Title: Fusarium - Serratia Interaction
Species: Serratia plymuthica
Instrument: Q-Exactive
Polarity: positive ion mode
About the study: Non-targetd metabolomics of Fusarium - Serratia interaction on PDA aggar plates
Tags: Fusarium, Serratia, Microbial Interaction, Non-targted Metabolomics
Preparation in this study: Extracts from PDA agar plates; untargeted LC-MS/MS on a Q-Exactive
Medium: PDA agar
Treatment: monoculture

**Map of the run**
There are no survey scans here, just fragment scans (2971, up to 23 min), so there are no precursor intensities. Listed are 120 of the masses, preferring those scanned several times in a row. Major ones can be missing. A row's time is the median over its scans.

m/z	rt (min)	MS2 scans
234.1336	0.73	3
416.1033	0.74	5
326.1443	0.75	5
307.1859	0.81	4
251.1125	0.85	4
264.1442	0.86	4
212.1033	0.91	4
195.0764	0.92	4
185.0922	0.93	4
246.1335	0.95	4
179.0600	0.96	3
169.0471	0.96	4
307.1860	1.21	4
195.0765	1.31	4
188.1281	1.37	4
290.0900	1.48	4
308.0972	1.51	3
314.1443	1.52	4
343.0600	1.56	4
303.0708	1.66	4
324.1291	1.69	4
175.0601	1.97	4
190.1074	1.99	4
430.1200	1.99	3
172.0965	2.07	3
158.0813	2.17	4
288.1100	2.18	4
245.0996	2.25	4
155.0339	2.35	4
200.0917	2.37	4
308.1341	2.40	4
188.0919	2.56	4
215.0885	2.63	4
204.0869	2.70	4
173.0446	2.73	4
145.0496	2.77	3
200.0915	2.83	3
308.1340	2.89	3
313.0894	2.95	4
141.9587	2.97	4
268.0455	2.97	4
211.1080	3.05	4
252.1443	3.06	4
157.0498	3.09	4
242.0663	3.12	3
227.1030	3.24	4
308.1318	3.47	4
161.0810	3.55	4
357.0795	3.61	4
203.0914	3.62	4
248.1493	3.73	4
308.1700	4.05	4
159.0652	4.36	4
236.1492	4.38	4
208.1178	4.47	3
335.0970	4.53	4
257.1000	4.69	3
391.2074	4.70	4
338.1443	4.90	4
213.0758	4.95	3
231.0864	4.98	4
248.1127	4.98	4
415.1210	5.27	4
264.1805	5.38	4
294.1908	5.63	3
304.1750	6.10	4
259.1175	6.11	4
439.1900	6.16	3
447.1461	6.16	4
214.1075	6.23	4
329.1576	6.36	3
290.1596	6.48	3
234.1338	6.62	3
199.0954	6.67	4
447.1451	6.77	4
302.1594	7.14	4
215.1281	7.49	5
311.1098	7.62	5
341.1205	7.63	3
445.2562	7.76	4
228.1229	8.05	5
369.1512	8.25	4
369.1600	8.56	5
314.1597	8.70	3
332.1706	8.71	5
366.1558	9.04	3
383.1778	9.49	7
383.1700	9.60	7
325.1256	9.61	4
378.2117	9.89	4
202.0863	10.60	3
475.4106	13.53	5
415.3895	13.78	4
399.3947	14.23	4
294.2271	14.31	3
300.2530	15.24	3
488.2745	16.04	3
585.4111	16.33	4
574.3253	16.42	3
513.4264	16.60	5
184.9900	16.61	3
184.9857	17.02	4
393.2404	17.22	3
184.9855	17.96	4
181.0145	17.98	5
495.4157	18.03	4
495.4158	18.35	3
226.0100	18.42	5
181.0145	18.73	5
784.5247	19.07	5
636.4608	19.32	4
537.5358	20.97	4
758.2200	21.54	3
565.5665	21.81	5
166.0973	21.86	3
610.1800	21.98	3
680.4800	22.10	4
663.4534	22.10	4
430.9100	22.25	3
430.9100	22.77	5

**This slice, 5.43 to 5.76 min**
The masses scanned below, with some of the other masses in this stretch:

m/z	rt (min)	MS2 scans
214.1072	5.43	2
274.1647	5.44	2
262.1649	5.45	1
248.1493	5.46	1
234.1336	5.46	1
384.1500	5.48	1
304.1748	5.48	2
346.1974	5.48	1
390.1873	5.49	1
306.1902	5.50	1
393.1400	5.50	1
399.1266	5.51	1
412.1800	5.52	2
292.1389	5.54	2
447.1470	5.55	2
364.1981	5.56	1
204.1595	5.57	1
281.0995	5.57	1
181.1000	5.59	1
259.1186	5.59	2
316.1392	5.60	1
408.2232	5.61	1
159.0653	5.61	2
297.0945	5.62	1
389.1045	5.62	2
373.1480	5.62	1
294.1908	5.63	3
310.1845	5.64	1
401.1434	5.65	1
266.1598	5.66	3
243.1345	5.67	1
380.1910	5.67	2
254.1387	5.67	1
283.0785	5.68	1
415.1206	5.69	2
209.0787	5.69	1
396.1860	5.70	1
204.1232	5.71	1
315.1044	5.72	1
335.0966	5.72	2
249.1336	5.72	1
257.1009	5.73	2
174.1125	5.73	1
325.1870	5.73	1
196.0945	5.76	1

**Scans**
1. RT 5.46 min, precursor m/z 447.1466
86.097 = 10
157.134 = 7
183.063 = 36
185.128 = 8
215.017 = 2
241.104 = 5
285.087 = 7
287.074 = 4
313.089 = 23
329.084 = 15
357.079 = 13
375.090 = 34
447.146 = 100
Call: By mass alone: 157.134 C8H17N2O+, 86.097 C5H12N+. Tentative formulas, best first: C15H23N6O10+ 0.35.

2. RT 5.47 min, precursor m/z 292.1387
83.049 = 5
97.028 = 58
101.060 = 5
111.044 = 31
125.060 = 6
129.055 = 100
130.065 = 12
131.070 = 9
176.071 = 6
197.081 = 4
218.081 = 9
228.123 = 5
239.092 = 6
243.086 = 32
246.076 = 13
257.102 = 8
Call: Peaks explained: 243.086 C11H15O6+, 129.055 C6H9O3+, 97.028 C5H5O2+. Ion C12H22NO7+, likely [M+NH4]+ of C12H18O7; structure open.

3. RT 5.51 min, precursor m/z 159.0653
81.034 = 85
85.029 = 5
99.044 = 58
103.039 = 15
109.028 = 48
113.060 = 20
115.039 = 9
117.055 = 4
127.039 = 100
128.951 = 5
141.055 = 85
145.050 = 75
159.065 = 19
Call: Composition C7H11O4+; not identified further.

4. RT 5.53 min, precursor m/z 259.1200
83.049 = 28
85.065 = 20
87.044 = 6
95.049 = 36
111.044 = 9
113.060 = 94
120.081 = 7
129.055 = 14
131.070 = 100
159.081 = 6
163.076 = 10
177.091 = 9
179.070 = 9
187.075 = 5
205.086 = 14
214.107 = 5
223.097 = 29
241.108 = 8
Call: By mass alone: 120.081 C8H10N+, 111.044 C6H7O2+, 95.049 C6H7O+, 85.065 C5H9O+, 83.049 C5H7O+. Tentative formulas, best first: C11H20N2O3P+ 0.08.

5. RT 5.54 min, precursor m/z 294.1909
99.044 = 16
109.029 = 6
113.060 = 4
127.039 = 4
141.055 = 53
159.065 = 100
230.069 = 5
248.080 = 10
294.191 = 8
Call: Peaks explained: 159.065 C7H11O4+, 141.055 C7H9O3+, 99.044 C5H7O2+. Composition C13H28NO6+; not identified further.

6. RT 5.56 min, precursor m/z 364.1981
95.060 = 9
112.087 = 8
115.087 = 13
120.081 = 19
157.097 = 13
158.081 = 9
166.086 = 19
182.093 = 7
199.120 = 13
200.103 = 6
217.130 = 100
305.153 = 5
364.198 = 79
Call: Tentatively CC(=O)NC(CCCN=C(N)N)C(=O)NC(Cc1ccccc1)C(=O)O or a related isomer (C17H25N5O4, [M+H]+). Likely class: Polypeptides.
Chance of each structure for C17H25N5O4 [M+H]+:
- CC(=O)NC(CCCN=C(N)N)C(=O)NC(Cc1ccccc1)C(=O)O, p=41%
- none of these, p=59%

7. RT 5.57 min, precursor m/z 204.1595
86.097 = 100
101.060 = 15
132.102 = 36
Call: Assigned ions: 132.102 C6H14NO2+, 86.097 C5H12N+. Ion C10H22NO3+, likely [M+H]+ of C10H21NO3; structure open. Likely class: Carboxylic acids and derivatives.

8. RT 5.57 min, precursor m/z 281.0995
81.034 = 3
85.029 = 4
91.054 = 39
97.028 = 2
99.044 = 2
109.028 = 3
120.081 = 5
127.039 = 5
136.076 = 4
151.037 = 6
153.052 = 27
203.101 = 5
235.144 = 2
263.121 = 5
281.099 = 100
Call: By mass alone: 120.081 C8H10N+, 109.028 C6H5O2+, 91.054 C7H7+, 85.029 C4H5O2+, 81.034 C5H5O+.

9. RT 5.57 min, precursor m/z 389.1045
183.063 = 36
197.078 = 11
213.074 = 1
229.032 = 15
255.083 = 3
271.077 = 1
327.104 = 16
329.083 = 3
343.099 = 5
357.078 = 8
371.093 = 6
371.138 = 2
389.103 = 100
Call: Neutral losses: H2O to 371.093, CH4O to 357.078, CH2O2 to 343.099. Fragment formulas: 327.104 C13H20NaO8+, 183.063 C7H12NaO4+. Ion C14H22NaO11+, likely [M+Na]+ of C14H22O11; structure open.

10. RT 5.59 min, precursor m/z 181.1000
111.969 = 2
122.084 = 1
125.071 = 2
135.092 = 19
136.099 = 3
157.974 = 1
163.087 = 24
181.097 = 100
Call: Composition C9H13N2O2+; not identified further.

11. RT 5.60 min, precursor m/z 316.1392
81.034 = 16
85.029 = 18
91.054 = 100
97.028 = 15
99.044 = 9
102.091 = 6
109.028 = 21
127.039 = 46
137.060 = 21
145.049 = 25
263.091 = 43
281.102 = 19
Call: Ion C14H22NO7+, likely [M+NH4]+ of C14H18O7; structure open.
Chance of each structure for C14H18O7 [M+NH4]+:
- O=C(Cc1ccccc1)OCC1OC(O)C(O)C(O)C1O (in silico), p=14%
- none of these, p=86%

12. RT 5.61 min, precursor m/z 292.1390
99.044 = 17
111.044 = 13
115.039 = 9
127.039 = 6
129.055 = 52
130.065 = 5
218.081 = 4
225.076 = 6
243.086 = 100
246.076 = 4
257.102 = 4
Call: Ion C12H22NO7+, likely [M+NH4]+ of C12H18O7; structure open.

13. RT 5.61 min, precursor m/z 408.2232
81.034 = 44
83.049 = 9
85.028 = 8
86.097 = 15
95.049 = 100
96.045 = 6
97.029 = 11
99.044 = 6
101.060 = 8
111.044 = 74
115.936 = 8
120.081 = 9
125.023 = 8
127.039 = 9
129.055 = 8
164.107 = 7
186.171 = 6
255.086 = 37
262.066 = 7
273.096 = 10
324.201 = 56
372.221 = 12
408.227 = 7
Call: By mass alone: 120.081 C8H10N+, 111.044 C6H7O2+, 97.029 C5H5O2+, 86.097 C5H12N+, 81.034 C5H5O+. Tentative formulas, best first: C18H34NO9+ 0.70; C19H38NO4S2+ 0.26.

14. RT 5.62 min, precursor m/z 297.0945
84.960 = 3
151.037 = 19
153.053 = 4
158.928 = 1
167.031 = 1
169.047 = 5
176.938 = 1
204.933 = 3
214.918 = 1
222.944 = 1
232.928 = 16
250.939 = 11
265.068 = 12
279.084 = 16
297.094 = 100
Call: Appears at about the same time as scan 2, and together they fit one molecule, C12H18O7, as [M+NH4]+ there and [M+Na]+ here. The ion is then C12H18NaO7+.

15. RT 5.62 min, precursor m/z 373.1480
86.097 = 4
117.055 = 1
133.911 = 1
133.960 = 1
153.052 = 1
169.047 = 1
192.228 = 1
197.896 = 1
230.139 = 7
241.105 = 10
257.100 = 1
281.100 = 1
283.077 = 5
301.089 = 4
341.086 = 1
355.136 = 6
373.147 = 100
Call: Neutral losses: H2O to 355.136, C5H8O4 to 241.105. By mass alone: 117.055 C5H9O3+, 86.097 C5H12N+. Tentative formulas, best first: C16H22N4NaO5+ 0.13.

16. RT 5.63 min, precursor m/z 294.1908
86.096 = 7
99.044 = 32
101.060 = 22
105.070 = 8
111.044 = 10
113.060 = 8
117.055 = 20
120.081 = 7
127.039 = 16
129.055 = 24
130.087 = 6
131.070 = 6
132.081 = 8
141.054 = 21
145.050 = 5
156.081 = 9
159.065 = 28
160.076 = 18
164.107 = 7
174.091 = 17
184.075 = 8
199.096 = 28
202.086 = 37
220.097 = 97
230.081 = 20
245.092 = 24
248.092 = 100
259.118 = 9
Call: Composition C13H28NO6+; not identified further. A better scan would help confirm this. Some main peaks are unassigned, so the spectrum may be mixed.

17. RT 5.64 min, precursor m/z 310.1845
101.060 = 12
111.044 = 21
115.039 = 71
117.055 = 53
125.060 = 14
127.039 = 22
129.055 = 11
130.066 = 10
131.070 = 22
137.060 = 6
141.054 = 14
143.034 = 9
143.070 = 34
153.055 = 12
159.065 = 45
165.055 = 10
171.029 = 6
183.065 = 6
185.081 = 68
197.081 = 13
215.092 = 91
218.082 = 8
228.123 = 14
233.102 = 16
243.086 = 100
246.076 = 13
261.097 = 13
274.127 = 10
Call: By mass alone: 131.070 C6H11O3+, 117.055 C5H9O3+.

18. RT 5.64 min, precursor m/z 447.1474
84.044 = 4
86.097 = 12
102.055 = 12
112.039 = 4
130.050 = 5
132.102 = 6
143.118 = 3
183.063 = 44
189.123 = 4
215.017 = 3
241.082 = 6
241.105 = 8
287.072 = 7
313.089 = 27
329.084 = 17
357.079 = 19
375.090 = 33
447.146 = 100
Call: By mass alone: 130.050 C5H8NO3+, 112.039 C5H6NO2+, 102.055 C4H8NO2+, 86.097 C5H12N+, 84.044 C4H6NO+.

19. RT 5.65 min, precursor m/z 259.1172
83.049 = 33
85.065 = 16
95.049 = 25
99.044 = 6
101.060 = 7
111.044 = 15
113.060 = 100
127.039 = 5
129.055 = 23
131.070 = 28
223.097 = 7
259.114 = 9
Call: Ion C12H19O6+, likely [M+H]+ of C12H18O6; structure open.

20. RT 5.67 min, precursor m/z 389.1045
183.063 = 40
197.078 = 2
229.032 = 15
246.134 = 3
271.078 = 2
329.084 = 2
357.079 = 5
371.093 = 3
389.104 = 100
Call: Neutral losses: CH4O to 357.079. Ion C14H22NaO11+, likely [M+Na]+ of C14H22O11; structure open.

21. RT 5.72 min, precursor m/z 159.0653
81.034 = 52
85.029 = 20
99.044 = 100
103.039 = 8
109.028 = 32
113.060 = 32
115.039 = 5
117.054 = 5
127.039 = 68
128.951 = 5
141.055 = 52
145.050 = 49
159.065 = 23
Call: Fragment formulas: 145.050 C6H9O4+, 141.055 C7H9O3+, 127.039 C6H7O3+, 113.060 C6H9O2+, 99.044 C5H7O2+, 81.034 C5H5O+. Level 4: C7H11O4+.

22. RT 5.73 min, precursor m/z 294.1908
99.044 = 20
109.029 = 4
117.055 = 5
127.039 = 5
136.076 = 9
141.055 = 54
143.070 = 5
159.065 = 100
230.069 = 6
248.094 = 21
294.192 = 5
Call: Composition C13H28NO6+; not identified further.

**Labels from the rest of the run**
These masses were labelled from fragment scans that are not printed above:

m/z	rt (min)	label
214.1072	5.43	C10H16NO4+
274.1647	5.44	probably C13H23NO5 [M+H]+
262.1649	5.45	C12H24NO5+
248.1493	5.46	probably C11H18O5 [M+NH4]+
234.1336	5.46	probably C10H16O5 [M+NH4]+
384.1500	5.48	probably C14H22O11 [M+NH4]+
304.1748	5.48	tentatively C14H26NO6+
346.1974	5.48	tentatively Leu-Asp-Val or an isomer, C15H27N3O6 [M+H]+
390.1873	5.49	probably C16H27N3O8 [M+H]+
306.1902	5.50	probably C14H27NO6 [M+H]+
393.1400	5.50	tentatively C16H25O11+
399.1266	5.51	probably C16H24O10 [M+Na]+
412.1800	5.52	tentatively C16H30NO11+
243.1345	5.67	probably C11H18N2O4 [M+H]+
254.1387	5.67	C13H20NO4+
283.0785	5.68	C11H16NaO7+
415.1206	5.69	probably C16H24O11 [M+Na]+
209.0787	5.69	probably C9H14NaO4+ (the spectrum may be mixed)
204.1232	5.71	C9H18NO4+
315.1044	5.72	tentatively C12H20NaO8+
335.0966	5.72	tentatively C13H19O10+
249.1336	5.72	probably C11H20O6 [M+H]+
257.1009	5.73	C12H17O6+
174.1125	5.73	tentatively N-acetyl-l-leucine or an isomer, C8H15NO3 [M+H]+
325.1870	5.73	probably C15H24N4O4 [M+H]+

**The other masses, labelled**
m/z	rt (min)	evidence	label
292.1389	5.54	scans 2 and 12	probably C12H18O7 [M+NH4]+
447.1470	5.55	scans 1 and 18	unknown
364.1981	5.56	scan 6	tentatively CC(=O)NC(CCCN=C(N)N)C(=O)NC(Cc1ccccc1)C(=O)O or an isomer, C17H25N5O4 [M+H]+
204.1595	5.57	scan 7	probably C10H21NO3 [M+H]+
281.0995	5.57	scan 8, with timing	probably [M+Na]+ of the molecule that gives 259.1186 (C12H18O6)
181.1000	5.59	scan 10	C9H13N2O2+
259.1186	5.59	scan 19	probably C12H18O6 [M+H]+
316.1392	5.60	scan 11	probably C14H18O7 [M+NH4]+
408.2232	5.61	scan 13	unknown
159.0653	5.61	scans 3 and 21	C7H11O4+
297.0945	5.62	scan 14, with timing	probably [M+Na]+ of the molecule that gives 292.1389 (C12H18O7)
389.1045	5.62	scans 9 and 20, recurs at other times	probably C14H22O11 [M+Na]+ (perhaps background, or a peak's tail)
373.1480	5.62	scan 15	unknown
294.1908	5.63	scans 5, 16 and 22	C13H28NO6+
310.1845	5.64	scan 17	unknown
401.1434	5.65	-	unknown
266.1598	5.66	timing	probably [M+NH4]+ of the molecule that gives 249.1336 (C11H20O6)
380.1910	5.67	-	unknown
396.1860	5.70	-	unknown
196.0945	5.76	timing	probably [M+Na]+ of the molecule that gives 174.1125 (tentatively N-acetyl-l-leucine or an isomer)

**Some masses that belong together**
- At 5.54 min, 2 masses probably come from one molecule, C12H18O7: 292.1389 [M+NH4]+ and 297.0945 [M+Na]+.
- At 5.59 min, 2 masses probably come from one molecule, C12H18O6: 259.1186 [M+H]+ and 281.0995 [M+Na]+.
- At 5.72 min, 2 masses probably come from one molecule, C11H20O6: 249.1336 [M+H]+ and 266.1598 [M+NH4]+.
- At 5.73 min, 2 masses probably come from one molecule, tentatively N-acetyl-l-leucine or an isomer (C8H15NO3): 174.1125 [M+H]+ and 196.0945 [M+Na]+.